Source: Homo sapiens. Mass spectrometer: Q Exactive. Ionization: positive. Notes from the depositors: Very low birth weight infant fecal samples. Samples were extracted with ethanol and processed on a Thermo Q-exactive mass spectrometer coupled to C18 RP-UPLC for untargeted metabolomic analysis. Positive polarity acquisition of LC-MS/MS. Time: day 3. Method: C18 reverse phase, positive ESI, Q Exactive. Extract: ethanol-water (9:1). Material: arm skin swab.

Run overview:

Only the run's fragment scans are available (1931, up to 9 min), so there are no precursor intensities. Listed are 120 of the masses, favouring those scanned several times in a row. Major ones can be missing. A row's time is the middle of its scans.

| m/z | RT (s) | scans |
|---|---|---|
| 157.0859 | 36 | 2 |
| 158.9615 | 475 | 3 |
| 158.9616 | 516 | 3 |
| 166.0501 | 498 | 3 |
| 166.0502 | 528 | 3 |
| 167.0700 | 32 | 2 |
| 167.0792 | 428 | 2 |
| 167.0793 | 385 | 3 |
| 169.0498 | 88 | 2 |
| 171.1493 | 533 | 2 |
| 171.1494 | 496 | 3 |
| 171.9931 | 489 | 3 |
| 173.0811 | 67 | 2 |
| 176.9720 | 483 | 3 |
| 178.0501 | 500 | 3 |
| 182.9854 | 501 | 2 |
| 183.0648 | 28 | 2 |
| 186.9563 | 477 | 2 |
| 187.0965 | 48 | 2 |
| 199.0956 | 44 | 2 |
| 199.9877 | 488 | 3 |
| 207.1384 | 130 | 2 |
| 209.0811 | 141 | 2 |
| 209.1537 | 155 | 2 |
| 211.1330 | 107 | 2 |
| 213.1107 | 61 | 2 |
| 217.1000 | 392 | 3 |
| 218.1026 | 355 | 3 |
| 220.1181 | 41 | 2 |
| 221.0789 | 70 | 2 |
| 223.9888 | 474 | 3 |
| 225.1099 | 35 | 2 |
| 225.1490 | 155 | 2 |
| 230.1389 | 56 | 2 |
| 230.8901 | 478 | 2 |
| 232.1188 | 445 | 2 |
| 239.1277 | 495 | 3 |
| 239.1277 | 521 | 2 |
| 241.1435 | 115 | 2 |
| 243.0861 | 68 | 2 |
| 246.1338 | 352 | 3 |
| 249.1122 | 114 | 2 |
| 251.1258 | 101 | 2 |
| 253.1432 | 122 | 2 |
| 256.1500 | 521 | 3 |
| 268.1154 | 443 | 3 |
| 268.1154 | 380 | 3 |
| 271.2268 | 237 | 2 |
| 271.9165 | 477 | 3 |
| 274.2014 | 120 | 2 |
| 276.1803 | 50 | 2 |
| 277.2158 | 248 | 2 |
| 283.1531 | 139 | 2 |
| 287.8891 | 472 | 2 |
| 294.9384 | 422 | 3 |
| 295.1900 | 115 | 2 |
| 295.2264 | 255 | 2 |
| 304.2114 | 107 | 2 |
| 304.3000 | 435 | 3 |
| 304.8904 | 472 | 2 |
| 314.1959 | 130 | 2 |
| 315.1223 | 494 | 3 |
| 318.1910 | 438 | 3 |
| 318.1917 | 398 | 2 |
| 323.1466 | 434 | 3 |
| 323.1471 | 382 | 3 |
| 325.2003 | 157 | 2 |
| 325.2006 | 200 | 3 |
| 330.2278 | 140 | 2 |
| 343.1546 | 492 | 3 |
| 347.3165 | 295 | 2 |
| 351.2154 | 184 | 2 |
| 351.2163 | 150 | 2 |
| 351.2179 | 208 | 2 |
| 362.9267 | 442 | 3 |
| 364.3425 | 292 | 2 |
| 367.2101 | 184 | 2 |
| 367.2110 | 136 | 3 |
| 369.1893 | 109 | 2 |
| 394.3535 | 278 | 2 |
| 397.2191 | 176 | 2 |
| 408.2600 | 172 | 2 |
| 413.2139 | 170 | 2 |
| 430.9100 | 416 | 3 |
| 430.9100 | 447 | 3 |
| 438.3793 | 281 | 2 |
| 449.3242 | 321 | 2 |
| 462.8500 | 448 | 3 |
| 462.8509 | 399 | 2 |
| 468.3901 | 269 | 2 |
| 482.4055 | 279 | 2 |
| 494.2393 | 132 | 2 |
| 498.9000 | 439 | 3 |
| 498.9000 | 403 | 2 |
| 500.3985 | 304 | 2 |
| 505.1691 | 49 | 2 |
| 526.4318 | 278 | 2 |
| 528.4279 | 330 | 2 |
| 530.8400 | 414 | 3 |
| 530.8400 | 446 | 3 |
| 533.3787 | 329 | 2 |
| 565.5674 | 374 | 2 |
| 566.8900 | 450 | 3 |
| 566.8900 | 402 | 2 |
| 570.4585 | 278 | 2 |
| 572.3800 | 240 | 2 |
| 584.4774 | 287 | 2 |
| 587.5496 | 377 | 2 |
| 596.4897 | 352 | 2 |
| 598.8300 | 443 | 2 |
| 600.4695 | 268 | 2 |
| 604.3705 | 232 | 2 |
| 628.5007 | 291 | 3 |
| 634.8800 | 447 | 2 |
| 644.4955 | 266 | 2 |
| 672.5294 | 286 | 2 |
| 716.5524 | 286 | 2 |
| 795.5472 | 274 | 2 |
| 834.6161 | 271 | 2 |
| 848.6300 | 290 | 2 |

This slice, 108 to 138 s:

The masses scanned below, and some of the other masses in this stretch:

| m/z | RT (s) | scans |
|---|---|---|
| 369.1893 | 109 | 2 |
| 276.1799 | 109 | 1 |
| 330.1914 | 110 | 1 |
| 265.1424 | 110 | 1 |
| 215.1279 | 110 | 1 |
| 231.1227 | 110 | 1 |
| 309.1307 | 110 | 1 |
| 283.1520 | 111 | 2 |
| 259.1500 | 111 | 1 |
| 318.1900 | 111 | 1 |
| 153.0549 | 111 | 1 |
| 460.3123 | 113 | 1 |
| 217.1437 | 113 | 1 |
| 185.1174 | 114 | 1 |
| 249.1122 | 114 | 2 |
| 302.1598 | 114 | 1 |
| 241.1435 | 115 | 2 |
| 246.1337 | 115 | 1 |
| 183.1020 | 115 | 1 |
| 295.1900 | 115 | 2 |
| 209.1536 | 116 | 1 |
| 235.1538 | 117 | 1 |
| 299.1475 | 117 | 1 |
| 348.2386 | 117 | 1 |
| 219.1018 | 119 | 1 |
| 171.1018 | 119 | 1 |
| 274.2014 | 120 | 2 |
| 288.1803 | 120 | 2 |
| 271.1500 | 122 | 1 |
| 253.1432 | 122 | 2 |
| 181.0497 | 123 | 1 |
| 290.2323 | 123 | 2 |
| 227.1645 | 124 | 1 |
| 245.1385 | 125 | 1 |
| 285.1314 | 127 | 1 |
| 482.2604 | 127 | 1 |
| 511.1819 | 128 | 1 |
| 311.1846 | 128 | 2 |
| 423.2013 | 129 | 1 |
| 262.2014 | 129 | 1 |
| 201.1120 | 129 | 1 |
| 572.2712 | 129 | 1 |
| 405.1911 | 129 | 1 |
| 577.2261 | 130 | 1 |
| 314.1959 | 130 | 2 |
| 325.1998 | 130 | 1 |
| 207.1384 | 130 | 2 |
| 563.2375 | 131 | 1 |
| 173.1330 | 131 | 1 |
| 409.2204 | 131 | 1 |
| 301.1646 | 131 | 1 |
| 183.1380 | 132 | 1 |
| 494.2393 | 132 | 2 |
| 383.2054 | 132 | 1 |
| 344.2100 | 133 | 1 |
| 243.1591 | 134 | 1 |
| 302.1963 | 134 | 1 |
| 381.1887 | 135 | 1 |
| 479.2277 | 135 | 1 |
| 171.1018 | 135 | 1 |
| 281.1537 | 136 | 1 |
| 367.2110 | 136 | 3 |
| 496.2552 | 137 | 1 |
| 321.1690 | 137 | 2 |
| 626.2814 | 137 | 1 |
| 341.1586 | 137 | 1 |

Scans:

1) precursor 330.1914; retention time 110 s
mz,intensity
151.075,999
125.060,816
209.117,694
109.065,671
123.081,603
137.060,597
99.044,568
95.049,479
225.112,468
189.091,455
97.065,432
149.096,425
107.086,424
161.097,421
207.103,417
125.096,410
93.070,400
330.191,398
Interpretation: C16H28NO6+; most likely C16H24O6 as [M+NH4]+. No structure assigned. Confidence 0.95.
Peak formulas, by exact mass:
330.191 C16H28NO6+ (precursor)
225.112 C12H17O4+
209.117 C12H17O3+
161.097 C11H13O+
151.075 C9H11O2+
149.096 C10H13O+
137.060 C8H9O2+
125.060 C7H9O2+
109.065 C7H9O+
107.086 C8H11+
99.044 C5H7O2+
97.065 C6H9O+
95.049 C6H7O+
93.070 C7H9+
Possible structures for C16H24O6 [M+NH4]+ (probability):
10% CC(C)(O)C1CC23OC2C2OC(C)(C)C(O)CC24OC4C3O1
90% something else

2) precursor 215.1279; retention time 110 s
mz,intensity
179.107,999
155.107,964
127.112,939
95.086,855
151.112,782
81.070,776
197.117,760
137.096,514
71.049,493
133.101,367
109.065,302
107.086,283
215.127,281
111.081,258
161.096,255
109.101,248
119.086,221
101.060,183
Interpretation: Composition C11H19O4+; not identified further. Confidence 1.00.
Peak formulas, by exact mass:
215.127 C11H19O4+ (precursor)
197.117 C11H17O3+ loss of H2O
179.107 C11H15O2+ loss of 2 H2O
161.096 C11H13O+ loss of 3 H2O
155.107 C9H15O2+ loss of C2H4O2
151.112 C10H15O+ loss of CH2O2 + H2O
137.096 C9H13O+ loss of C2H6O3
133.101 C10H13+
127.112 C8H15O+ loss of C3H4O3
119.086 C9H11+
111.081 C7H11O+
109.101 C8H13+
109.065 C7H9O+
107.086 C8H11+
101.060 C5H9O2+
95.086 C7H11+
81.070 C6H9+
71.049 C4H7O+

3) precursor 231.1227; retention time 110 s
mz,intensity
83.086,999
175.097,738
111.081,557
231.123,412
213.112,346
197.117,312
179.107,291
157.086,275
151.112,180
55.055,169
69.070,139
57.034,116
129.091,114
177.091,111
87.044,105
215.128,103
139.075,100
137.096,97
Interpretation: Composition C11H19O5+; not identified further. Confidence 1.00.
Peak formulas, by exact mass:
231.123 C11H19O5+ (precursor)
213.112 C11H17O4+ loss of H2O
177.091 C11H13O2+ loss of 3 H2O
175.097 C8H15O4+ loss of C3H4O
157.086 C8H13O3+ loss of C3H6O2
151.112 C10H15O+ loss of CH4O4
139.075 C8H11O2+ loss of C3H8O3
137.096 C9H13O+ loss of C2H6O4
129.091 C7H13O2+
111.081 C7H11O+
87.044 C4H7O2+
83.086 C6H11+
69.070 C5H9+
57.034 C3H5O+
55.055 C4H7+

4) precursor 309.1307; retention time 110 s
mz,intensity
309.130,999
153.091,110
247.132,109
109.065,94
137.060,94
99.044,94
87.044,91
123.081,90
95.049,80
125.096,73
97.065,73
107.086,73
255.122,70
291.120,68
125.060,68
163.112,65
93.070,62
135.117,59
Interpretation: C14H22NaO6+; most likely C14H22O6 as [M+Na]+. No structure assigned. Confidence 0.90.
Peak formulas, by exact mass:
309.130 C14H22NaO6+ (precursor)
291.120 C14H20NaO5+ loss of H2O
247.132 C13H20NaO3+ loss of CH2O3
163.112 C11H15O+
153.091 C9H13O2+
137.060 C8H9O2+
135.117 C10H15+
125.060 C7H9O2+
109.065 C7H9O+
107.086 C8H11+
99.044 C5H7O2+
97.065 C6H9O+
95.049 C6H7O+
93.070 C7H9+
87.044 C4H7O2+

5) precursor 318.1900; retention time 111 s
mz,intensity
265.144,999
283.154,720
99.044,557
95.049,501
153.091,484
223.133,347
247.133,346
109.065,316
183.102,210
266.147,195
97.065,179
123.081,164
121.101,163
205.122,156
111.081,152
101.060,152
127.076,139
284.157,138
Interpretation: C15H28NO6+; most likely C15H24O6 as [M+NH4]+. No structure assigned. Confidence 0.96.
Peak formulas, by exact mass:
283.154 C15H23O5+ loss of H2O + NH3
265.144 C15H21O4+ loss of 2 H2O + NH3
247.133 C15H19O3+
223.133 C13H19O3+
205.122 C13H17O2+
183.102 C10H15O3+
153.091 C9H13O2+
127.076 C7H11O2+
111.081 C7H11O+
109.065 C7H9O+
101.060 C5H9O2+
99.044 C5H7O2+
97.065 C6H9O+
95.049 C6H7O+

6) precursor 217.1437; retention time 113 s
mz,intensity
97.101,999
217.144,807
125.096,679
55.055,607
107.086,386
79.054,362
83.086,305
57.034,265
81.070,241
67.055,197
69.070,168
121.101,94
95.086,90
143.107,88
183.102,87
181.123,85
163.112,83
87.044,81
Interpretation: Composition C11H21O4+; not identified further. Confidence 1.00.
Peak formulas, by exact mass:
217.144 C11H21O4+ (precursor)
183.102 C10H15O3+
181.123 C11H17O2+ loss of 2 H2O
163.112 C11H15O+ loss of 3 H2O
143.107 C8H15O2+ loss of C3H6O2
107.086 C8H11+
97.101 C7H13+
95.086 C7H11+
87.044 C4H7O2+
83.086 C6H11+
81.070 C6H9+
79.054 C6H7+
69.070 C5H9+
67.055 C5H7+
57.034 C3H5O+
55.055 C4H7+

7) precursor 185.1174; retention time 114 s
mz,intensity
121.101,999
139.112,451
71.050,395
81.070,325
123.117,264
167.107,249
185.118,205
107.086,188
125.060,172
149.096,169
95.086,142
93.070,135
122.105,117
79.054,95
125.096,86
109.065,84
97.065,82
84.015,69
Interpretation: Composition C10H17O3+; not identified further. Confidence 1.00.
Peak formulas, by exact mass:
185.118 C10H17O3+ (precursor)
167.107 C10H15O2+ loss of H2O
149.096 C10H13O+ loss of 2 H2O
139.112 C9H15O+ loss of CH2O2
125.060 C7H9O2+ loss of C3H8O
123.117 C9H15+ loss of CH2O3
109.065 C7H9O+ loss of C3H8O2
107.086 C8H11+ loss of C2H6O3
97.065 C6H9O+ loss of C4H8O2
95.086 C7H11+ loss of C3H6O3
93.070 C7H9+ loss of C3H8O3
81.070 C6H9+
79.054 C6H7+
71.050 C4H7O+

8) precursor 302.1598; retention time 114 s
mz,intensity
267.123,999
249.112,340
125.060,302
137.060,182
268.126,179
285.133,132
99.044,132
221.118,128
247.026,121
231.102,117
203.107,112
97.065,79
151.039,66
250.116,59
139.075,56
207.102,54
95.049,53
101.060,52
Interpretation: C14H24NO6+; most likely C14H20O6 as [M+NH4]+. No structure assigned. Confidence 0.99.
Peak formulas, by exact mass:
285.133 C14H21O6+ loss of NH3
267.123 C14H19O5+ loss of H2O + NH3
249.112 C14H17O4+ loss of 2 H2O + NH3
231.102 C14H15O3+
221.118 C13H17O3+
207.102 C12H15O3+
203.107 C13H15O2+
151.039 C8H7O3+
139.075 C8H11O2+
137.060 C8H9O2+
125.060 C7H9O2+
101.060 C5H9O2+
99.044 C5H7O2+
97.065 C6H9O+
95.049 C6H7O+

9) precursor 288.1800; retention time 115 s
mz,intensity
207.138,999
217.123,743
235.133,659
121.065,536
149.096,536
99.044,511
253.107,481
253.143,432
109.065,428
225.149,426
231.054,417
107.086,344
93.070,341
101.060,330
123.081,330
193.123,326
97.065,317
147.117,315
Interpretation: Composition C14H26NO5+; not identified further. Confidence 1.00.
Peak formulas, by exact mass:
253.143 C14H21O4+ loss of H2O + NH3
235.133 C14H19O3+ loss of 2 H2O + NH3
225.149 C13H21O3+ loss of CH5NO2
217.123 C14H17O2+
207.138 C13H19O2+
193.123 C12H17O2+
149.096 C10H13O+
147.117 C11H15+
121.065 C8H9O+
109.065 C7H9O+
107.086 C8H11+
101.060 C5H9O2+
99.044 C5H7O2+
97.065 C6H9O+
93.070 C7H9+

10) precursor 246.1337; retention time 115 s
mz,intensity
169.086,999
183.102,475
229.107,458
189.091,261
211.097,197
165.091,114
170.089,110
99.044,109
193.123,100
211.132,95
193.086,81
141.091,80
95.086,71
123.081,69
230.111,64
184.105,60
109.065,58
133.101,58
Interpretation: C11H20NO5+; most likely C11H16O5 as [M+NH4]+. No structure assigned. Confidence 0.98.
Peak formulas, by exact mass:
229.107 C11H17O5+ loss of NH3
211.097 C11H15O4+ loss of H2O + NH3
193.086 C11H13O3+ loss of 2 H2O + NH3
183.102 C10H15O3+ loss of CH5NO2
169.086 C9H13O3+ loss of C2H7NO2
165.091 C10H13O2+
141.091 C8H13O2+
133.101 C10H13+
109.065 C7H9O+
99.044 C5H7O2+
95.086 C7H11+

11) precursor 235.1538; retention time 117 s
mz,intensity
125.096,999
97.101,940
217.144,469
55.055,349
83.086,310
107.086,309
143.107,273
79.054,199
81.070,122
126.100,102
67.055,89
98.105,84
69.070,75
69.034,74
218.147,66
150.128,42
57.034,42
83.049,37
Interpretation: A weak lead: MG 8:0;O, C11H22O5, [M+H]+. Confidence 0.77.
Peak formulas, by exact mass:
217.144 C11H21O4+ loss of H2O
143.107 C8H15O2+ loss of C3H8O3
107.086 C8H11+
97.101 C7H13+
83.086 C6H11+
81.070 C6H9+
79.054 C6H7+
69.070 C5H9+
69.034 C4H5O+
67.055 C5H7+
57.034 C3H5O+
55.055 C4H7+

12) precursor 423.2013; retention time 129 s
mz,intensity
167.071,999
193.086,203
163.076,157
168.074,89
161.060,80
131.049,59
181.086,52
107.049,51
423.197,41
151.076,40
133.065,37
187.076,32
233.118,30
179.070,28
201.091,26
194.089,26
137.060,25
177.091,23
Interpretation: Tentatively 5,5'-Dimethoxysecoisolariciresinol, COc1cc(CC(CO)C(CO)Cc2cc(OC)c(O)c(OC)c2)cc(OC)c1O (C22H30O8, [M+H]+). Confidence 0.56.
Peak formulas, by exact mass:
193.086 C11H13O3+
181.086 C10H13O3+
167.071 C9H11O3+
163.076 C10H11O2+
161.060 C10H9O2+
131.049 C9H7O+
107.049 C7H7O+
Possible structures for C22H30O8 [M+H]+ (probability):
56% 5,5'-Dimethoxysecoisolariciresinol, COc1cc(CC(CO)C(CO)Cc2cc(OC)c(O)c(OC)c2)cc(OC)c1O
4% COc1cc(CC(O)C(O)CC(O)CCc2cc(OC)c(O)c(OC)c2)ccc1O
40% something else

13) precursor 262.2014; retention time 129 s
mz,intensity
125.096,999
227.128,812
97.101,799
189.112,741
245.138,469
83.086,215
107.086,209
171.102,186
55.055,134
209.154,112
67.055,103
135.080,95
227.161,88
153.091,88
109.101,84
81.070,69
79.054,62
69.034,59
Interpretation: Tentative composition C13H28NO4+. Confidence 0.55.
Peak formulas, by exact mass:
209.154 C13H21O2+ loss of 2 H2O + NH3
189.112 C9H17O4+ loss of C4H11N
109.101 C8H13+
107.086 C8H11+
97.101 C7H13+
83.086 C6H11+
81.070 C6H9+
79.054 C6H7+
69.034 C4H5O+
67.055 C5H7+
55.055 C4H7+

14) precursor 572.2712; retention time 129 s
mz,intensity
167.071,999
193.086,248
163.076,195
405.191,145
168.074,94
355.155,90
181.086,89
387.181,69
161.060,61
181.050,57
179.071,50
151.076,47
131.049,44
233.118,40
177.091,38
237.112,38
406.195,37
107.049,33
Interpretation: [M+NH4]+ of C27H38O12; a weak lead is Ssioriside, COc1cc(CC(CO)C(COC2OCC(O)C(O)C2O)Cc2cc(OC)c(O)c(OC)c2)cc(OC)c1O or something close to it. Confidence 0.69.
Peak formulas, by exact mass:
405.191 C22H29O7+
233.118 C14H17O3+
193.086 C11H13O3+
181.086 C10H13O3+
181.050 C9H9O4+
179.071 C10H11O3+
167.071 C9H11O3+
163.076 C10H11O2+
161.060 C10H9O2+
151.076 C9H11O2+
131.049 C9H7O+

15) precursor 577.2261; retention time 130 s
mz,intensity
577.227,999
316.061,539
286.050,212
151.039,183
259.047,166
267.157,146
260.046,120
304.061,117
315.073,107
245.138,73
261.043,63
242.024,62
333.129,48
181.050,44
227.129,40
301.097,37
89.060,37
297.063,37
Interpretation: Comes out with scan 14, and together they fit one molecule, C27H38O12, as [M+NH4]+ there and [M+Na]+ here. The ion is then C27H38NaO12+.
Peak formulas, by exact mass:
577.227 C27H38NaO12+ (precursor)
333.129 C16H22NaO6+
315.073 C13H15O9+
297.063 C13H13O8+
286.050 C15H10O6+•
267.157 C13H24NaO4+
259.047 C10H11O8+
227.129 C12H19O4+
181.050 C9H9O4+
151.039 C8H7O3+
89.060 C4H9O2+

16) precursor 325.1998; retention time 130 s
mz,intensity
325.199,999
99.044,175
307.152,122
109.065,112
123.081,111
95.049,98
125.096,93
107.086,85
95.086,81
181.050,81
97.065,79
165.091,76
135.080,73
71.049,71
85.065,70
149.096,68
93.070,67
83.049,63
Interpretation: C18H29O5+; most likely C18H28O5 as [M+H]+. No structure assigned. This scan alone may not settle the call. Confidence 0.81.
Peak formulas, by exact mass:
325.199 C18H29O5+ (precursor)
181.050 C9H9O4+
165.091 C10H13O2+
149.096 C10H13O+
109.065 C7H9O+
107.086 C8H11+
99.044 C5H7O2+
97.065 C6H9O+
95.086 C7H11+
95.049 C6H7O+
93.070 C7H9+
85.065 C5H9O+
83.049 C5H7O+
71.049 C4H7O+

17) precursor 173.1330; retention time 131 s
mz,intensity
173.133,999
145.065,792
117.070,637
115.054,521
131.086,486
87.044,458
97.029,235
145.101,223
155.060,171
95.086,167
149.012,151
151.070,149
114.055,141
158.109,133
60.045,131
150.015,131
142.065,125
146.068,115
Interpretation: Composition C13H17+; not identified further.

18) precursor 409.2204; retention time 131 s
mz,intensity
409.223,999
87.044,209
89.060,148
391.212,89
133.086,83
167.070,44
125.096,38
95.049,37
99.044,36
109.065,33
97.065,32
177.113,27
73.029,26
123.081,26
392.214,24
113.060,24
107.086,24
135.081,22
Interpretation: C20H34NaO7+; most likely C20H34O7 as [M+Na]+. No structure assigned. Confidence 0.81.
Peak formulas, by exact mass:
409.223 C20H34NaO7+ (precursor)
391.212 C20H32NaO6+ loss of H2O
177.113 C8H17O4+
167.070 C9H11O3+
133.086 C6H13O3+
113.060 C6H9O2+
109.065 C7H9O+
107.086 C8H11+
99.044 C5H7O2+
97.065 C6H9O+
95.049 C6H7O+
89.060 C4H9O2+
87.044 C4H7O2+
73.029 C3H5O2+

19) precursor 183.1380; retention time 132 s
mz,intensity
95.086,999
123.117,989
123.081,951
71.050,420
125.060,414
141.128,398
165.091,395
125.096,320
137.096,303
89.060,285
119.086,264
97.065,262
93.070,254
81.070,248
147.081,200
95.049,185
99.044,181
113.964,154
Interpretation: C11H19O2+; most likely C11H18O2 as [M+H]+. No structure assigned. Confidence 0.81.
Peak formulas, by exact mass:
141.128 C9H17O+ loss of C2H2O
137.096 C9H13O+ loss of C2H6O
125.060 C7H9O2+ loss of C4H10
123.117 C9H15+ loss of C2H4O2
119.086 C9H11+
99.044 C5H7O2+ loss of C6H12
97.065 C6H9O+ loss of C5H10O
95.086 C7H11+ loss of C4H8O2
95.049 C6H7O+ loss of C5H12O
93.070 C7H9+ loss of C4H10O2
81.070 C6H9+
71.050 C4H7O+
Possible structures for C11H18O2 [M+H]+ (probability):
11% 6-(3-hexenyl)tetrahydro-2H-pyran-2-one, CCC=CCCC1CCCC(=O)O1
89% something else

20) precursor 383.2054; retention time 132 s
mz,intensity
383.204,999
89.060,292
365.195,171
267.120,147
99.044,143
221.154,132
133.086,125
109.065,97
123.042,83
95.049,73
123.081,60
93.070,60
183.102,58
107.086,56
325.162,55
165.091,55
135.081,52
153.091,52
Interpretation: C18H32NaO7+; most likely C18H32O7 as [M+Na]+. No structure assigned. This scan alone may not settle the call. Confidence 0.73.
Peak formulas, by exact mass:
383.204 C18H32NaO7+ (precursor)
365.195 C18H30NaO6+ loss of H2O
325.162 C15H26NaO6+ loss of C3H6O
267.120 C12H20NaO5+
221.154 C14H21O2+
183.102 C10H15O3+
165.091 C10H13O2+
153.091 C9H13O2+
133.086 C6H13O3+
123.042 C5H8NaO2+
109.065 C7H9O+
107.086 C8H11+
99.044 C5H7O2+
95.049 C6H7O+
93.070 C7H9+
89.060 C4H9O2+

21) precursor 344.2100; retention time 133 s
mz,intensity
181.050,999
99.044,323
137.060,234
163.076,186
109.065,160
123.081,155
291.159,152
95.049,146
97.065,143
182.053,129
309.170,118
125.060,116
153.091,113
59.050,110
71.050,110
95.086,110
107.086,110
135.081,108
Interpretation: Fragments with one fitting formula: 107.086 C8H11+, 95.086 C7H11+, 59.050 C3H7O+.

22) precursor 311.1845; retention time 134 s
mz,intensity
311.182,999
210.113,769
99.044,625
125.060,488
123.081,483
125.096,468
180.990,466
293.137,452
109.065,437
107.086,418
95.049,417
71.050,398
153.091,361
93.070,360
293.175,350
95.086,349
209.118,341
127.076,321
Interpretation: Neutral losses: H2O to 293.175. Fragments with one fitting formula: 107.086 C8H11+, 95.086 C7H11+, 93.070 C7H9+.

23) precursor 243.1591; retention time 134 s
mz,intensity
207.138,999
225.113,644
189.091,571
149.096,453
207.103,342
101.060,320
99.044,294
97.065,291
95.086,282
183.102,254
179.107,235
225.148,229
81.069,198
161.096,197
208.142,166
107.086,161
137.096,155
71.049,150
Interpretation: C13H23O4+; most likely C13H22O4 as [M+H]+. No structure assigned. Confidence 0.87.
Peak formulas, by exact mass:
225.148 C13H21O3+ loss of H2O
207.138 C13H19O2+ loss of 2 H2O
183.102 C10H15O3+ loss of C3H8O
179.107 C11H15O2+
161.096 C11H13O+
149.096 C10H13O+
137.096 C9H13O+
107.086 C8H11+
101.060 C5H9O2+
99.044 C5H7O2+
97.065 C6H9O+
95.086 C7H11+
81.069 C6H9+
71.049 C4H7O+

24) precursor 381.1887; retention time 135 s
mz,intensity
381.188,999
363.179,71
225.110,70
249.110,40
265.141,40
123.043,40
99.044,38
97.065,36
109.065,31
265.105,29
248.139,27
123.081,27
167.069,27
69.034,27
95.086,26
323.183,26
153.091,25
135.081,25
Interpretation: C18H30NaO7+; most likely C18H30O7 as [M+Na]+. No structure assigned. This scan alone may not settle the call. Confidence 0.70.
Peak formulas, by exact mass:
381.188 C18H30NaO7+ (precursor)
363.179 C18H28NaO6+ loss of H2O
323.183 C16H28NaO5+ loss of C2H2O2
265.141 C13H22NaO4+
265.105 C12H18NaO5+
249.110 C12H18NaO4+
225.110 C10H18NaO4+
167.069 C7H12NaO3+
153.091 C9H13O2+
123.043 C7H7O2+
109.065 C7H9O+
99.044 C5H7O2+
97.065 C6H9O+
95.086 C7H11+
69.034 C4H5O+

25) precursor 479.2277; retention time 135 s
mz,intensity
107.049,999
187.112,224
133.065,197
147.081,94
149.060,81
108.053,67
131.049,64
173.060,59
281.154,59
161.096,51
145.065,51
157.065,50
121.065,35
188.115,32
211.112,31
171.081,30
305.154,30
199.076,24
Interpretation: [M+H]+ of C25H34O9; a weak lead is OCC1OC(OC(CCc2ccc(O)cc2)CC(O)CCc2ccc(O)cc2)C(O)C(O)C1O or something close to it. Confidence 0.60.
Peak formulas, by exact mass:
281.154 C19H21O2+
187.112 C13H15O+
173.060 C11H9O2+
161.096 C11H13O+
157.065 C11H9O+
149.060 C9H9O2+
147.081 C10H11O+
145.065 C10H9O+
133.065 C9H9O+
131.049 C9H7O+
107.049 C7H7O+

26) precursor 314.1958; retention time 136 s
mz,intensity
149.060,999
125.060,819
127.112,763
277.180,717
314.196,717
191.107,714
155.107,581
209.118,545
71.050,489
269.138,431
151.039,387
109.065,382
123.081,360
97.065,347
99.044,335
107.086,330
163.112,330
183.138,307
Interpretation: C16H28NO5+; most likely C16H24O5 as [M+NH4]+. No structure assigned. Confidence 0.78.
Peak formulas, by exact mass:
314.196 C16H28NO5+ (precursor)
269.138 C14H21O5+ loss of C2H7N
209.118 C12H17O3+
183.138 C11H19O2+
163.112 C11H15O+
155.107 C9H15O2+
151.039 C8H7O3+
149.060 C9H9O2+
127.112 C8H15O+
125.060 C7H9O2+
109.065 C7H9O+
107.086 C8H11+
99.044 C5H7O2+
97.065 C6H9O+
71.050 C4H7O+

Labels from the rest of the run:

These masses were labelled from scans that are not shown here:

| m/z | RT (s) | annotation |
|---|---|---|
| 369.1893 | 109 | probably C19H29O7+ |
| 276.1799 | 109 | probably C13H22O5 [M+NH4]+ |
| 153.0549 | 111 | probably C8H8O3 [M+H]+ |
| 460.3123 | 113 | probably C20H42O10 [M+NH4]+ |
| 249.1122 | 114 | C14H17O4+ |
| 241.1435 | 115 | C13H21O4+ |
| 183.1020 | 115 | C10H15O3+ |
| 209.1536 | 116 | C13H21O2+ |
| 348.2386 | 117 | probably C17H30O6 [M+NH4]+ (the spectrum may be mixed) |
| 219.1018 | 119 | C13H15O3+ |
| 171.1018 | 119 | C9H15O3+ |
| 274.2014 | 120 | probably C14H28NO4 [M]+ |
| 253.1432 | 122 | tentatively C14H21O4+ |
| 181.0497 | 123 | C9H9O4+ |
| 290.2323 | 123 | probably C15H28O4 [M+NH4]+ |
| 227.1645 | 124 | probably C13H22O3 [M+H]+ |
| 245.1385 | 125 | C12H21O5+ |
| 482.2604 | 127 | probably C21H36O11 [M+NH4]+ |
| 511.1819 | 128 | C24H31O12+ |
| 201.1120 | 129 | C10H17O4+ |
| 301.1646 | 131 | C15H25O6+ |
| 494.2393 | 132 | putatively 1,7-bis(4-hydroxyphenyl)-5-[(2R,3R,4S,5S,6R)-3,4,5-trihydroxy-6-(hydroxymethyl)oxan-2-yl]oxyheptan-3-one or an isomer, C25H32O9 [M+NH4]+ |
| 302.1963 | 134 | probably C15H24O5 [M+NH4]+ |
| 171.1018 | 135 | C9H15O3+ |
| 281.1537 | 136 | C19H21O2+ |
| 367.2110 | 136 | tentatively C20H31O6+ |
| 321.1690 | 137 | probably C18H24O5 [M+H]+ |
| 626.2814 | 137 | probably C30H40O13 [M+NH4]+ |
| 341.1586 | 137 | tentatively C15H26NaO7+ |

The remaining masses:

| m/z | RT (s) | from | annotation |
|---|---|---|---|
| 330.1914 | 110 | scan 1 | probably C16H24O6 [M+NH4]+ |
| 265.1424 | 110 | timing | probably [M+H-2H2O]+ of the molecule that gives 318.1900 (C15H24O6) |
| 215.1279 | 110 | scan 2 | C11H19O4+ |
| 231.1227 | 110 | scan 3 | C11H19O5+ |
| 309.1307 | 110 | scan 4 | probably C14H22O6 [M+Na]+ |
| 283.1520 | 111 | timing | probably [M+H-H2O]+ of the molecule that gives 318.1900 (C15H24O6) |
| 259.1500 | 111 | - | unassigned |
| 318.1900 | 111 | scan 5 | probably C15H24O6 [M+NH4]+ |
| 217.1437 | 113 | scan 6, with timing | probably [M+H-H2O]+ of the molecule that gives 235.1538 (tentatively MG 8:0;O) |
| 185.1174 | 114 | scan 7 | C10H17O3+ |
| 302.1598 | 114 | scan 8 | probably C14H20O6 [M+NH4]+ |
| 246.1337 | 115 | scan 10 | probably C11H16O5 [M+NH4]+ |
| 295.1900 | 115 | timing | probably [M+H-2H2O]+ of the molecule that gives 348.2386 (C17H30O6) |
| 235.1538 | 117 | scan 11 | tentatively MG 8:0;O, C11H22O5 [M+H]+ |
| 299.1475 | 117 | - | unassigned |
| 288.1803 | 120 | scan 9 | C14H26NO5+ |
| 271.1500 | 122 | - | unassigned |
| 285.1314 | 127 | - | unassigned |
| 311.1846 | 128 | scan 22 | unassigned |
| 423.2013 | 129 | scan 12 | tentatively 5,5'-Dimethoxysecoisolariciresinol, C22H30O8 [M+H]+ |
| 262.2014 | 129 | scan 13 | tentatively C13H28NO4+ |
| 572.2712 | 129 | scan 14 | tentatively Ssioriside or an isomer, C27H38O12 [M+NH4]+ |
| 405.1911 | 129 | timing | probably [M+H-H2O]+ of the molecule that gives 423.2013 (tentatively 5,5'-Dimethoxysecoisolariciresinol) |
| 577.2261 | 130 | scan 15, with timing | probably [M+Na]+ of the molecule that gives 572.2712 (tentatively Ssioriside or an isomer) |
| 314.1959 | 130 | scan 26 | probably C16H24O5 [M+NH4]+ |
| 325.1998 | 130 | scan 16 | probably C18H28O5 [M+H]+ |
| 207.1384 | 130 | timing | probably [M+H-2H2O]+ of the molecule that gives 243.1591 (C13H22O4) |
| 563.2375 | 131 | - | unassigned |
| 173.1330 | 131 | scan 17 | probably C13H17+ |
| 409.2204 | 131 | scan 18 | probably C20H34O7 [M+Na]+ |
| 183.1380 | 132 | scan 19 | probably C11H18O2 [M+H]+ |
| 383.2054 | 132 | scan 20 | probably C18H32O7 [M+Na]+ |
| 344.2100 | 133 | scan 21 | unassigned |
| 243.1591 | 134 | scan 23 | probably C13H22O4 [M+H]+ |
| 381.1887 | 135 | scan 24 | probably C18H30O7 [M+Na]+ |
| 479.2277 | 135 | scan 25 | tentatively OCC1OC(OC(CCc2ccc(O)cc2)CC(O)CCc2ccc(O)cc2)C(O)C(O)C1O or an isomer, C25H34O9 [M+H]+ |
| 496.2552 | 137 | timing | probably [M+NH4]+ of the molecule that gives 479.2277 (C25H34O9) |

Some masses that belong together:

- At 111 s, 3 masses probably come from one molecule, C15H24O6: 318.1900 [M+NH4]+, 283.1520 [M+H-H2O]+ and 265.1424 [M+H-2H2O]+.
- At 117 s, 2 masses probably come from one molecule, tentatively MG 8:0;O (C11H22O5): 235.1538 [M+H]+ and 217.1437 [M+H-H2O]+.
- At 117 s, 2 masses probably come from one molecule, C17H30O6: 348.2386 [M+NH4]+ and 295.1900 [M+H-2H2O]+.
- At 129 s, 2 masses probably come from one molecule, tentatively 5,5'-Dimethoxysecoisolariciresinol (C22H30O8): 423.2013 [M+H]+ and 405.1911 [M+H-H2O]+.
- At 129 s, 2 masses probably come from one molecule, tentatively Ssioriside or an isomer (C27H38O12): 572.2712 [M+NH4]+ and 577.2261 [M+Na]+.
- At 134 s, 2 masses probably come from one molecule, C13H22O4: 243.1591 [M+H]+ and 207.1384 [M+H-2H2O]+.
- At 135 s, 2 masses probably come from one molecule, tentatively OCC1OC(OC(CCc2ccc(O)cc2)CC(O)CCc2ccc(O)cc2)C(O)C(O)C1O or an isomer (C25H34O9): 479.2277 [M+H]+ and 496.2552 [M+NH4]+.